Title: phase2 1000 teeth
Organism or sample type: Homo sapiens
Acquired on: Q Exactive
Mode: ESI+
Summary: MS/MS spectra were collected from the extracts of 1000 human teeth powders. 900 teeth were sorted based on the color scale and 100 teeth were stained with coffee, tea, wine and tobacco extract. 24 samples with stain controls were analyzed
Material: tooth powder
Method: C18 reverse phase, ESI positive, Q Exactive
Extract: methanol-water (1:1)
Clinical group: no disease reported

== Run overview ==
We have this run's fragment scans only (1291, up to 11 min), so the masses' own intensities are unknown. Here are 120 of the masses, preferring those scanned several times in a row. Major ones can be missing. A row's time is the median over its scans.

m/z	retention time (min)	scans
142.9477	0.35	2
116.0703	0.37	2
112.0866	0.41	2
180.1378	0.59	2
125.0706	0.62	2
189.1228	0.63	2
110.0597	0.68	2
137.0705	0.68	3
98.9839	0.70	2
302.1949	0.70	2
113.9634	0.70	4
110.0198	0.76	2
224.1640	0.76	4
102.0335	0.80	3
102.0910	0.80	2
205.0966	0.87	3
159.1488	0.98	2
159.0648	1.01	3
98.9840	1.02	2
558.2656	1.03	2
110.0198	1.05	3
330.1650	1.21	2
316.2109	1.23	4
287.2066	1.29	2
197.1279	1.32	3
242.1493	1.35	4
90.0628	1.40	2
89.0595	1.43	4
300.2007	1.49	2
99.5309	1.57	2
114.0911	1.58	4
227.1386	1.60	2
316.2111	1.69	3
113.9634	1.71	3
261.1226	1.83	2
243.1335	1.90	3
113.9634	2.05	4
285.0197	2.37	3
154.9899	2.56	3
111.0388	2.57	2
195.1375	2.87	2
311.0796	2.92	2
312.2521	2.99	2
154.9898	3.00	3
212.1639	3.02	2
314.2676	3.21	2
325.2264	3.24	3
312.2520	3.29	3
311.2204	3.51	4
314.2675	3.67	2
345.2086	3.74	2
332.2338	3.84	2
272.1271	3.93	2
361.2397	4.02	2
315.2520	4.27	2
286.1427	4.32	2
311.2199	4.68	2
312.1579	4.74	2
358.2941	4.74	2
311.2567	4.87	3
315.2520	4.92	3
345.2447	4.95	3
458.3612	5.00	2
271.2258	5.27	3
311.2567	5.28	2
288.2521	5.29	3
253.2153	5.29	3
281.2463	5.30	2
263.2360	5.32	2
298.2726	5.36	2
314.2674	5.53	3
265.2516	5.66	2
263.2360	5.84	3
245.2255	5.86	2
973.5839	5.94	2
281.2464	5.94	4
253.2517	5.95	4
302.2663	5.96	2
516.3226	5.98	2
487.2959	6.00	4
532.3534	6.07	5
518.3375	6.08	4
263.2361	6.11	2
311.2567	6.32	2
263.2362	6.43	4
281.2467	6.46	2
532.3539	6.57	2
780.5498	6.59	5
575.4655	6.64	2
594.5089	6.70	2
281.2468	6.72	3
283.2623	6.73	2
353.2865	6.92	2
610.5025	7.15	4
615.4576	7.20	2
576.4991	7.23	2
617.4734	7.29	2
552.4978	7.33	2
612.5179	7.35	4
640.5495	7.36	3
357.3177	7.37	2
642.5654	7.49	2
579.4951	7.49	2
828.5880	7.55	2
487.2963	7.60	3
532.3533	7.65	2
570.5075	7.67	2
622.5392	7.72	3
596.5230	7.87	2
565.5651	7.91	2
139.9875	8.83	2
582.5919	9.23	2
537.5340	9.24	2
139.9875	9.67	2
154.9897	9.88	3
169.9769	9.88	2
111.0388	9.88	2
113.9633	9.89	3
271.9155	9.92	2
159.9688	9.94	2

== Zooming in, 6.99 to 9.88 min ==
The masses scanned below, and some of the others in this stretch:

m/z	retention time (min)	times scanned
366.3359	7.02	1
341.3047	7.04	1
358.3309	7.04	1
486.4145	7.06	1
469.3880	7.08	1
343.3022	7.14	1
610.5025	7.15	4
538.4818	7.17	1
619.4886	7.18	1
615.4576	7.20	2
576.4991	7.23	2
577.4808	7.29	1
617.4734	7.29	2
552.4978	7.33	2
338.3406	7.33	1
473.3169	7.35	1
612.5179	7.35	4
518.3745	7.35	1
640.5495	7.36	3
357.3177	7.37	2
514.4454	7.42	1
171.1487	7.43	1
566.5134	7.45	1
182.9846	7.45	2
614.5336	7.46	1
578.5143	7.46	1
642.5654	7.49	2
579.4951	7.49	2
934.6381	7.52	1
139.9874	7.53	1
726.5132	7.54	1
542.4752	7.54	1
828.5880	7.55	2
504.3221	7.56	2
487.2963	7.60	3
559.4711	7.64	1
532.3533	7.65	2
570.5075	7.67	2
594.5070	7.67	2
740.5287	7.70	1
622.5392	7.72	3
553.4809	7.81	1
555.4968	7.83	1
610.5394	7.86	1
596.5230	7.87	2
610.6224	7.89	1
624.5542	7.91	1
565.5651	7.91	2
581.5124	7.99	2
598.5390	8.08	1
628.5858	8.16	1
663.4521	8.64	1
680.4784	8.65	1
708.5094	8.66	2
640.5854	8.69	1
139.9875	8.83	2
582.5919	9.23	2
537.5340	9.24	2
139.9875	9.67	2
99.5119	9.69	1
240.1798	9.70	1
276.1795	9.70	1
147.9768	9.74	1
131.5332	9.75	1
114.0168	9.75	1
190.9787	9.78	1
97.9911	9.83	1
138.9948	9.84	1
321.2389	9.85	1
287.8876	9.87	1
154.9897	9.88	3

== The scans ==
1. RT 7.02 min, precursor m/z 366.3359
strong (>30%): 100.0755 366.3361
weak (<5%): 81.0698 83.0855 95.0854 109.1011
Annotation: Fragments: 109.1011 C8H13+, 100.0755 C5H10NO+, 95.0854 C7H11+, 81.0698 C6H9+. Ion formula C23H44NO2+; adduct and structure open.
Possible structures for C23H43NO2 [M+H]+ (probability):
  CCCCCC=CCC=CCCCCCCCCOC(=O)CCCCN (in silico) 7%
  CCCCCC=CCC=CCCCCCCCCNCCCCC(=O)O (in silico) 6%
  other 87%

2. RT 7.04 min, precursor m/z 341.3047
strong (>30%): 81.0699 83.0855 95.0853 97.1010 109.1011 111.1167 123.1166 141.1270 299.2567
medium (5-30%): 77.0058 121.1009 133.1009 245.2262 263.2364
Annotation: Peaks explained: 95.0853 C7H11+, 81.0699 C6H9+. A weak lead: MG 18:0, C21H42O4, [M+H-H2O]+.

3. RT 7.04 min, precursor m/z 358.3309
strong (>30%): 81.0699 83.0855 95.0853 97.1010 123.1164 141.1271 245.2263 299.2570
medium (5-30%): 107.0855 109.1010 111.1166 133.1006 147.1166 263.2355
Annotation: Peaks explained: 299.2570 C18H35O3+, 81.0699 C6H9+. Likely formula C21H40O3 ([M+NH4]+, ion C21H44NO3+).

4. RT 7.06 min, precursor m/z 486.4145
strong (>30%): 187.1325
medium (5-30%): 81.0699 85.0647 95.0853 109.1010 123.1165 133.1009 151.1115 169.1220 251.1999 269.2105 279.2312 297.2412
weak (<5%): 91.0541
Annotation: Assigned product ions: 187.1325 C10H19O3+, 169.1220 C10H17O2+, 133.1009 C10H13+, 81.0699 C6H9+. Tentative composition C28H56NO5+.

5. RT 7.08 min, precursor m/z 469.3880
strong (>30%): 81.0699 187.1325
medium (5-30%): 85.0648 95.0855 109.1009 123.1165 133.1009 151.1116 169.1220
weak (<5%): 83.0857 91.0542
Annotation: Candidate ion formulas, none certain: C28H53O5+ 0.78. Top candidate: [M+H]+ of C28H52O5. If C28H53O5+: assigned product ions: 187.1325 C10H19O3+, 81.0699 C6H9+.

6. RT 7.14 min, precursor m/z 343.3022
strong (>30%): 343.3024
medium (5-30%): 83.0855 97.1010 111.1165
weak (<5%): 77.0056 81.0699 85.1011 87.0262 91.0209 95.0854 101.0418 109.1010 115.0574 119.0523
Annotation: Candidate ion formulas, none certain: C21H43OS+ 0.31. Small ions: 111.1165 C8H15+, 97.1010 C7H13+, 95.0854 C7H11+, 85.1011 C6H13+, 83.0855 C6H11+.

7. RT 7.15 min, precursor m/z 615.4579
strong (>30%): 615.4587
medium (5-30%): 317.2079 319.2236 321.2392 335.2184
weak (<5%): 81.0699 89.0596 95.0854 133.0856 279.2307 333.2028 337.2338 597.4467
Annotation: Fragment formulas: 335.2184 C18H32NaO4+, 321.2392 C18H34NaO3+, 319.2236 C18H32NaO3+, 317.2079 C18H30NaO3+. Tentative composition C36H64NaO6+.

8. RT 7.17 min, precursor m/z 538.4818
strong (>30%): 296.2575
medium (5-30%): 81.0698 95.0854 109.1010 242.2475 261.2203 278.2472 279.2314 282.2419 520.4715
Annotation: Fragments: 296.2575 C18H34NO2+, 242.2475 C15H32NO+. Ion formula C33H64NO4+; adduct and structure open.

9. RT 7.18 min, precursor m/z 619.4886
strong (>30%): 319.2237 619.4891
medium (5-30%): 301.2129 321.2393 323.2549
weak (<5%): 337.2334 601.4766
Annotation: Tentative composition C36H68NaO6+. This ion alone may not settle the call.

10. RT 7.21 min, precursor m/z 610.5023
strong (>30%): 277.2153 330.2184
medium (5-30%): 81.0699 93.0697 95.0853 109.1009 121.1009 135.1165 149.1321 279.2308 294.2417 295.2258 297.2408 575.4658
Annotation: Fragment formulas: 295.2258 C18H31O3+, 294.2417 C18H32NO2+, 279.2308 C18H31O2+, 277.2153 C18H29O2+, 95.0853 C7H11+, 81.0699 C6H9+. Tentative composition C36H68NO6+.

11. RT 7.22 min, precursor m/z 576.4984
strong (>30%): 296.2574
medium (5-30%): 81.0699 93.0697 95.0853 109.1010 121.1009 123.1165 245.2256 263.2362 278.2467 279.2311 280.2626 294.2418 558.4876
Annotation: Candidate ion formulas, none certain: C36H66NO4+ 0.89. Mass differences fit H2O to 558.4876. Small ions: 109.1010 C8H13+, 95.0853 C7H11+, 93.0697 C7H9+, 81.0699 C6H9+.

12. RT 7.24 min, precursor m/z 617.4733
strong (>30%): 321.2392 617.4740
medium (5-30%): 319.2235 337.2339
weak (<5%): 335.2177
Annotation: Fragments: 337.2339 C18H34NaO4+, 321.2392 C18H34NaO3+, 319.2235 C18H32NaO3+. Likely formula C36H66O6 ([M+Na]+, ion C36H66NaO6+). Likely class: Fatty Acyls.

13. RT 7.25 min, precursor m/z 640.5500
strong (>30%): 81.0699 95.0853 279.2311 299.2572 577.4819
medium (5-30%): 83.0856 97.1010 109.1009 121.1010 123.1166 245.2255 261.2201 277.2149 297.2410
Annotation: Fragments: 299.2572 C18H35O3+, 279.2311 C18H31O2+. Tentative composition C38H74NO6+.

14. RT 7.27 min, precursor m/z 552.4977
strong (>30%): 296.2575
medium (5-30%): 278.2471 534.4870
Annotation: Peaks explained: 534.4870 C34H64NO3+, 296.2575 C18H34NO2+, 278.2471 C18H32NO+. Ion formula C34H66NO4+; adduct and structure open.

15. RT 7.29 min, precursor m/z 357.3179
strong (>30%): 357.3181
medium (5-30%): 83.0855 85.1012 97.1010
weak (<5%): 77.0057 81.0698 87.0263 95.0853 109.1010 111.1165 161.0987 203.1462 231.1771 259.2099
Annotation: Peaks explained: 97.1010 C7H13+, 85.1012 C6H13+, 83.0855 C6H11+. Tentative composition C22H45OS+.

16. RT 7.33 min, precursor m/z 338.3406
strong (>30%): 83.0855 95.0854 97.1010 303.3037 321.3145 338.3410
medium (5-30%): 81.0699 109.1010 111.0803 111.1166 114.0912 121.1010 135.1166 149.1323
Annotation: Assigned ions: 321.3145 C22H41O+, 303.3037 C22H39+, 97.1010 C7H13+, 95.0854 C7H11+, 83.0855 C6H11+, 81.0699 C6H9+. Likely formula C22H43NO ([M+H]+, ion C22H44NO+). Likely class: Fatty Acyls.

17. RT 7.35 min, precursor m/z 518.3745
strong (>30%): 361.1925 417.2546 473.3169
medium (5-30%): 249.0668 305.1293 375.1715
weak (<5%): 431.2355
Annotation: Candidate ion formulas, none certain: C31H53NO3P+ 0.11. Mass differences fit C2H7N to 473.3169.

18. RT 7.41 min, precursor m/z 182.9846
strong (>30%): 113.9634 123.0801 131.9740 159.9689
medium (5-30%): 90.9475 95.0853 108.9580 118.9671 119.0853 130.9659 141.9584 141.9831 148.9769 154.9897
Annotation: Likely inorganic or metal-containing ion.

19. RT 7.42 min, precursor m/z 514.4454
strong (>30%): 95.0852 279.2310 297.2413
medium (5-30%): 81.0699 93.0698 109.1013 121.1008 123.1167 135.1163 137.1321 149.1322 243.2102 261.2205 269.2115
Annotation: Assigned product ions: 297.2413 C18H33O3+, 279.2310 C18H31O2+, 261.2205 C18H29O+, 109.1013 C8H13+, 95.0852 C7H11+, 81.0699 C6H9+. Ion formula C30H60NO5+; adduct and structure open. Likely class: Fatty Acyls.

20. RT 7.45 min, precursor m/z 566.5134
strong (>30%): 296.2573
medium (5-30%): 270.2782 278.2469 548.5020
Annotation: Assigned product ions: 548.5020 C35H66NO3+, 296.2573 C18H34NO2+, 278.2469 C18H32NO+, 270.2782 C17H36NO+. Tentative composition C35H68NO4+.

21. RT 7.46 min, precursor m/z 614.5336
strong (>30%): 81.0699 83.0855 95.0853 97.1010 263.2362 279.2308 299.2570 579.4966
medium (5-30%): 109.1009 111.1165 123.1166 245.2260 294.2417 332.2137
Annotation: Assigned product ions: 579.4966 C36H67O5+, 299.2570 C18H35O3+, 279.2308 C18H31O2+, 97.1010 C7H13+, 83.0855 C6H11+, 81.0699 C6H9+. Ion formula C36H72NO6+; adduct and structure open.

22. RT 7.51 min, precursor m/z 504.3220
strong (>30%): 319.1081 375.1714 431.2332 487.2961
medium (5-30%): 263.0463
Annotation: Assigned ions: 487.2961 C29H44O4P+, 431.2332 C25H36O4P+, 375.1714 C21H28O4P+, 319.1081 C17H20O4P+, 263.0463 C13H12O4P+. [M+NH4]+ of C29H43O4P; best candidate, uncertain: CC(C)(C)c1cc2c(c(C(C)(C)C)c1)OP(=O)(O)Oc1c(cc(C(C)(C)C)cc1C(C)(C)C)C2.
Possible structures for C29H43O4P [M+NH4]+ (probability):
  CC(C)(C)c1cc2c(c(C(C)(C)C)c1)OP(=O)(O)Oc1c(cc(C(C)(C)C)cc1C(C)(C)C)C2 63%
  other 37%

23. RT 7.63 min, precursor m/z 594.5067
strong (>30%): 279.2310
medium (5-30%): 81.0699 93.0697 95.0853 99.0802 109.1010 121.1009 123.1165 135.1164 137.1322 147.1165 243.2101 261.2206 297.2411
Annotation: Tentative composition C36H68NO5+.

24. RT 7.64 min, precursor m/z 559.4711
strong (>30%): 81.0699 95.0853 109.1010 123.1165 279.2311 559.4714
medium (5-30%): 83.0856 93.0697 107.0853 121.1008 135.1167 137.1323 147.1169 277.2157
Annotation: Fragment formulas: 109.1010 C8H13+, 95.0853 C7H11+, 81.0699 C6H9+. Tentative composition C36H63O4+.

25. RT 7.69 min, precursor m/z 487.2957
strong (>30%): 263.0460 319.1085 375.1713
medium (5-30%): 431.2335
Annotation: Fragments: 431.2335 C25H36O4P+, 375.1713 C21H28O4P+, 319.1085 C17H20O4P+, 263.0460 C13H12O4P+. [M+H]+ of C29H43O4P; best candidate, uncertain: CC(C)(C)c1cc2c(c(C(C)(C)C)c1)OP(=O)(O)Oc1c(cc(C(C)(C)C)cc1C(C)(C)C)C2. Likely class: Organic phosphoric acids and derivatives.
Possible structures for C29H43O4P [M+H]+ (probability):
  CC(C)(C)c1cc2c(c(C(C)(C)C)c1)OP(=O)(O)Oc1c(cc(C(C)(C)C)cc1C(C)(C)C)C2 54%
  CC(C)(C)c1ccc2c(C(C)(C)C)c1Cc1c(C(C)(C)C)ccc(c1C(C)(C)C)OP(=O)(O)O2 4%
  COP1(=O)Oc2c(cc(C(C)(C)C)cc2C(C)(C)C)-c2cc(C(C)(C)C)cc(C(C)(C)C)c2O1 4%
  CC(C)(C)c1cc2c(c(C(C)(C)C)c1)Cc1c(cc(C(C)(C)C)cc1C(C)(C)C)OP(=O)(O)O2 4%
  other 34%

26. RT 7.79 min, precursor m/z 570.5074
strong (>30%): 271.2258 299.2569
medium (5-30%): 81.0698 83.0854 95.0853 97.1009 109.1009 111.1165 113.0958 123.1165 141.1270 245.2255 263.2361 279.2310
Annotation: Likely formula C34H64O5 ([M+NH4]+, ion C34H68NO5+). Likely class: Glycerolipids.

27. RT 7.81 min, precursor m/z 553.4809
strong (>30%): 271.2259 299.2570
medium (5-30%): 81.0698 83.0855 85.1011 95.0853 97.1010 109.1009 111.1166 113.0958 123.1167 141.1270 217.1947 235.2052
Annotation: Assigned product ions: 299.2570 C18H35O3+, 271.2259 C16H31O3+. Tentative composition C34H65O5+.

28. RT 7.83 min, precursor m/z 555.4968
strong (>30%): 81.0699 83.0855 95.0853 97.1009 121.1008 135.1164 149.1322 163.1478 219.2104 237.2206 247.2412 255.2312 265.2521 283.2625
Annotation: Fragment formulas: 265.2521 C18H33O+, 255.2312 C16H31O2+, 237.2206 C16H29O+. Likely formula C34H66O5 ([M+H]+, ion C34H67O5+).

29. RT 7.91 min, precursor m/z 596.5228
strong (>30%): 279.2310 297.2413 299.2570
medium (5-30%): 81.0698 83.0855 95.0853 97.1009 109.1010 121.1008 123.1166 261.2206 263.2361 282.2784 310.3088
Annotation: Fragments: 299.2570 C18H35O3+, 297.2413 C18H33O3+, 279.2310 C18H31O2+, 261.2206 C18H29O+, 95.0853 C7H11+, 81.0698 C6H9+. Likely formula C36H66O5 ([M+NH4]+, ion C36H70NO5+). Likely class: Fatty Acyls.
Possible structures for C36H66O5 [M+NH4]+ (probability):
  CCCCCCC(O)CC=CCCCCCCCC(=O)OC(CC=CCCCCCCCC(=O)O)CCCCCC 8%
  CCCCCCC(O)CC=CCCCCCCCC(=O)OC(=O)CCCCCCCC=CCC(O)CCCCCC 3%
  other 89%

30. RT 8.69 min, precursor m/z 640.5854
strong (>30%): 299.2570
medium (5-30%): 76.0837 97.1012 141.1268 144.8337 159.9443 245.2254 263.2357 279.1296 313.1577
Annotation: Assigned product ions: 299.2570 C18H35O3+, 263.2357 C18H31O+, 245.2254 C18H29+. Tentative composition C39H78NO5+.

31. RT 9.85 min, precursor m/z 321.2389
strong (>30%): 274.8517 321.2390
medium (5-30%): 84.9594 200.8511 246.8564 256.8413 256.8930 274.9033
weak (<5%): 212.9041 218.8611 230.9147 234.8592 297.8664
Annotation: Ion formula C18H34NaO3+; adduct and structure open. This ion alone may not settle the call.

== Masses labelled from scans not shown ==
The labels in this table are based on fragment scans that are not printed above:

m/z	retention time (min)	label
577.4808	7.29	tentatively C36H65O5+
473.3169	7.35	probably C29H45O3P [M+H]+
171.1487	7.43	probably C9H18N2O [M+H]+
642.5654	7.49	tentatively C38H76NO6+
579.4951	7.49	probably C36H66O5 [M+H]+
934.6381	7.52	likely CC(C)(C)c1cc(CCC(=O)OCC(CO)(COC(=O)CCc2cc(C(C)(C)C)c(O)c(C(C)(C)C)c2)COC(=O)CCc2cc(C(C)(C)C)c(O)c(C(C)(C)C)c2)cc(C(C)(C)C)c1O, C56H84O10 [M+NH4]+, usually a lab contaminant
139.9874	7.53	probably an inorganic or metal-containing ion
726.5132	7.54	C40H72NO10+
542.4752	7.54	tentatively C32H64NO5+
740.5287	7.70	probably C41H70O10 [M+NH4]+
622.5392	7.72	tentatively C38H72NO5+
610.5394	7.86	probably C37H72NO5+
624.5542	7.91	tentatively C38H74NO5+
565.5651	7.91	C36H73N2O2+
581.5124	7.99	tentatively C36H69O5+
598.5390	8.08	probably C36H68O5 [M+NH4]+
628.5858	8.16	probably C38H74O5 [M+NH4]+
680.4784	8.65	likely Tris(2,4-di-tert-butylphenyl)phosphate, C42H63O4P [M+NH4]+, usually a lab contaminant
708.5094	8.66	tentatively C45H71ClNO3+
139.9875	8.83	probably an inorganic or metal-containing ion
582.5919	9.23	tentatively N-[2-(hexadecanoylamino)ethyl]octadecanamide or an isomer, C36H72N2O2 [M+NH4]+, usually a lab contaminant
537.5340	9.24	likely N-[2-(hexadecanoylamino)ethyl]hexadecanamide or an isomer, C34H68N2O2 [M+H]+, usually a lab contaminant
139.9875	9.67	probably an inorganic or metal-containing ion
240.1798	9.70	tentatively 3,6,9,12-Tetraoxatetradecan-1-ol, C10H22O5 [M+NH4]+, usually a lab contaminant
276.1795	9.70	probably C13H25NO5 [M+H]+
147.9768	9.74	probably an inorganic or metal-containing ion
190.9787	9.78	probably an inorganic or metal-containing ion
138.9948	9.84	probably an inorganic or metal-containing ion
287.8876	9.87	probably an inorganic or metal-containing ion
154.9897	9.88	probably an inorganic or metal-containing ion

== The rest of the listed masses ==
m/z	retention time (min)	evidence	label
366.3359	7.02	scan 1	C23H44NO2+
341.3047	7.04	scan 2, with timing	tentatively MG 18:0, C21H42O4 [M+H-H2O]+, though it may just be [M+H]+ of the molecule that gives 358.3309 (C21H40O3)
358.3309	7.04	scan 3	probably C21H40O3 [M+NH4]+
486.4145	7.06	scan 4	tentatively C28H56NO5+
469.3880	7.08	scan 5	not assigned
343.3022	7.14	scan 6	not assigned
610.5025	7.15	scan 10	tentatively C36H68NO6+
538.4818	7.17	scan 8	C33H64NO4+
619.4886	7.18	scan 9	tentatively C36H68NaO6+
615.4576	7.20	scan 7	tentatively C36H64NaO6+
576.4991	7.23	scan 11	not assigned
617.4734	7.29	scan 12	probably C36H66O6 [M+Na]+
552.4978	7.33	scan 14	C34H66NO4+
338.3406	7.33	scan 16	probably C22H43NO [M+H]+
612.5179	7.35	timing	probably [M+NH4]+ of the molecule that gives 617.4734 (C36H66O6)
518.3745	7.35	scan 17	not assigned
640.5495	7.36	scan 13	tentatively C38H74NO6+
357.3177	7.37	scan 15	tentatively C22H45OS+
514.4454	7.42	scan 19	C30H60NO5+
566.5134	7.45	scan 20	tentatively C35H68NO4+
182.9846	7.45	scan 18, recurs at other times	probably an inorganic or metal-containing ion (perhaps background, or a peak's tail)
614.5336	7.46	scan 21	C36H72NO6+
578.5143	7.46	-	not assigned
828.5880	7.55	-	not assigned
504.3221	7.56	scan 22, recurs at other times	tentatively CC(C)(C)c1cc2c(c(C(C)(C)C)c1)OP(=O)(O)Oc1c(cc(C(C)(C)C)cc1C(C)(C)C)C2, C29H43O4P [M+NH4]+, usually a lab contaminant (perhaps background, or a peak's tail)
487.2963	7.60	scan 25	tentatively CC(C)(C)c1cc2c(c(C(C)(C)C)c1)OP(=O)(O)Oc1c(cc(C(C)(C)C)cc1C(C)(C)C)C2, C29H43O4P [M+H]+, usually a lab contaminant
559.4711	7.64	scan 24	tentatively C36H63O4+
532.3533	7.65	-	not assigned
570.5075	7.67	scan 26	probably C34H64O5 [M+NH4]+
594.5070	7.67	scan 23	tentatively C36H68NO5+
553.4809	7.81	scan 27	tentatively C34H65O5+
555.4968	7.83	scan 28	probably C34H66O5 [M+H]+
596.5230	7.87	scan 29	probably C36H66O5 [M+NH4]+
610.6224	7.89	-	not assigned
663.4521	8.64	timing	probably [M+H]+ of the molecule that gives 680.4784 (likely Tris(2,4-di-tert-butylphenyl)phosphate), usually a lab contaminant
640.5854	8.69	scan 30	tentatively C39H78NO5+
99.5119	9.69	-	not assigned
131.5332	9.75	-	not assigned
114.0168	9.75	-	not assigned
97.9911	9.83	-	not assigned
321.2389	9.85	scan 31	probably C18H34NaO3+

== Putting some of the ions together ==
- At 7.29 min, 2 masses probably come from one molecule, C36H66O6: 617.4734 [M+Na]+ and 612.5179 [M+NH4]+.
- At 8.65 min, 2 masses probably come from one molecule, likely Tris(2,4-di-tert-butylphenyl)phosphate (C42H63O4P), usually a lab contaminant: 680.4784 [M+NH4]+ and 663.4521 [M+H]+.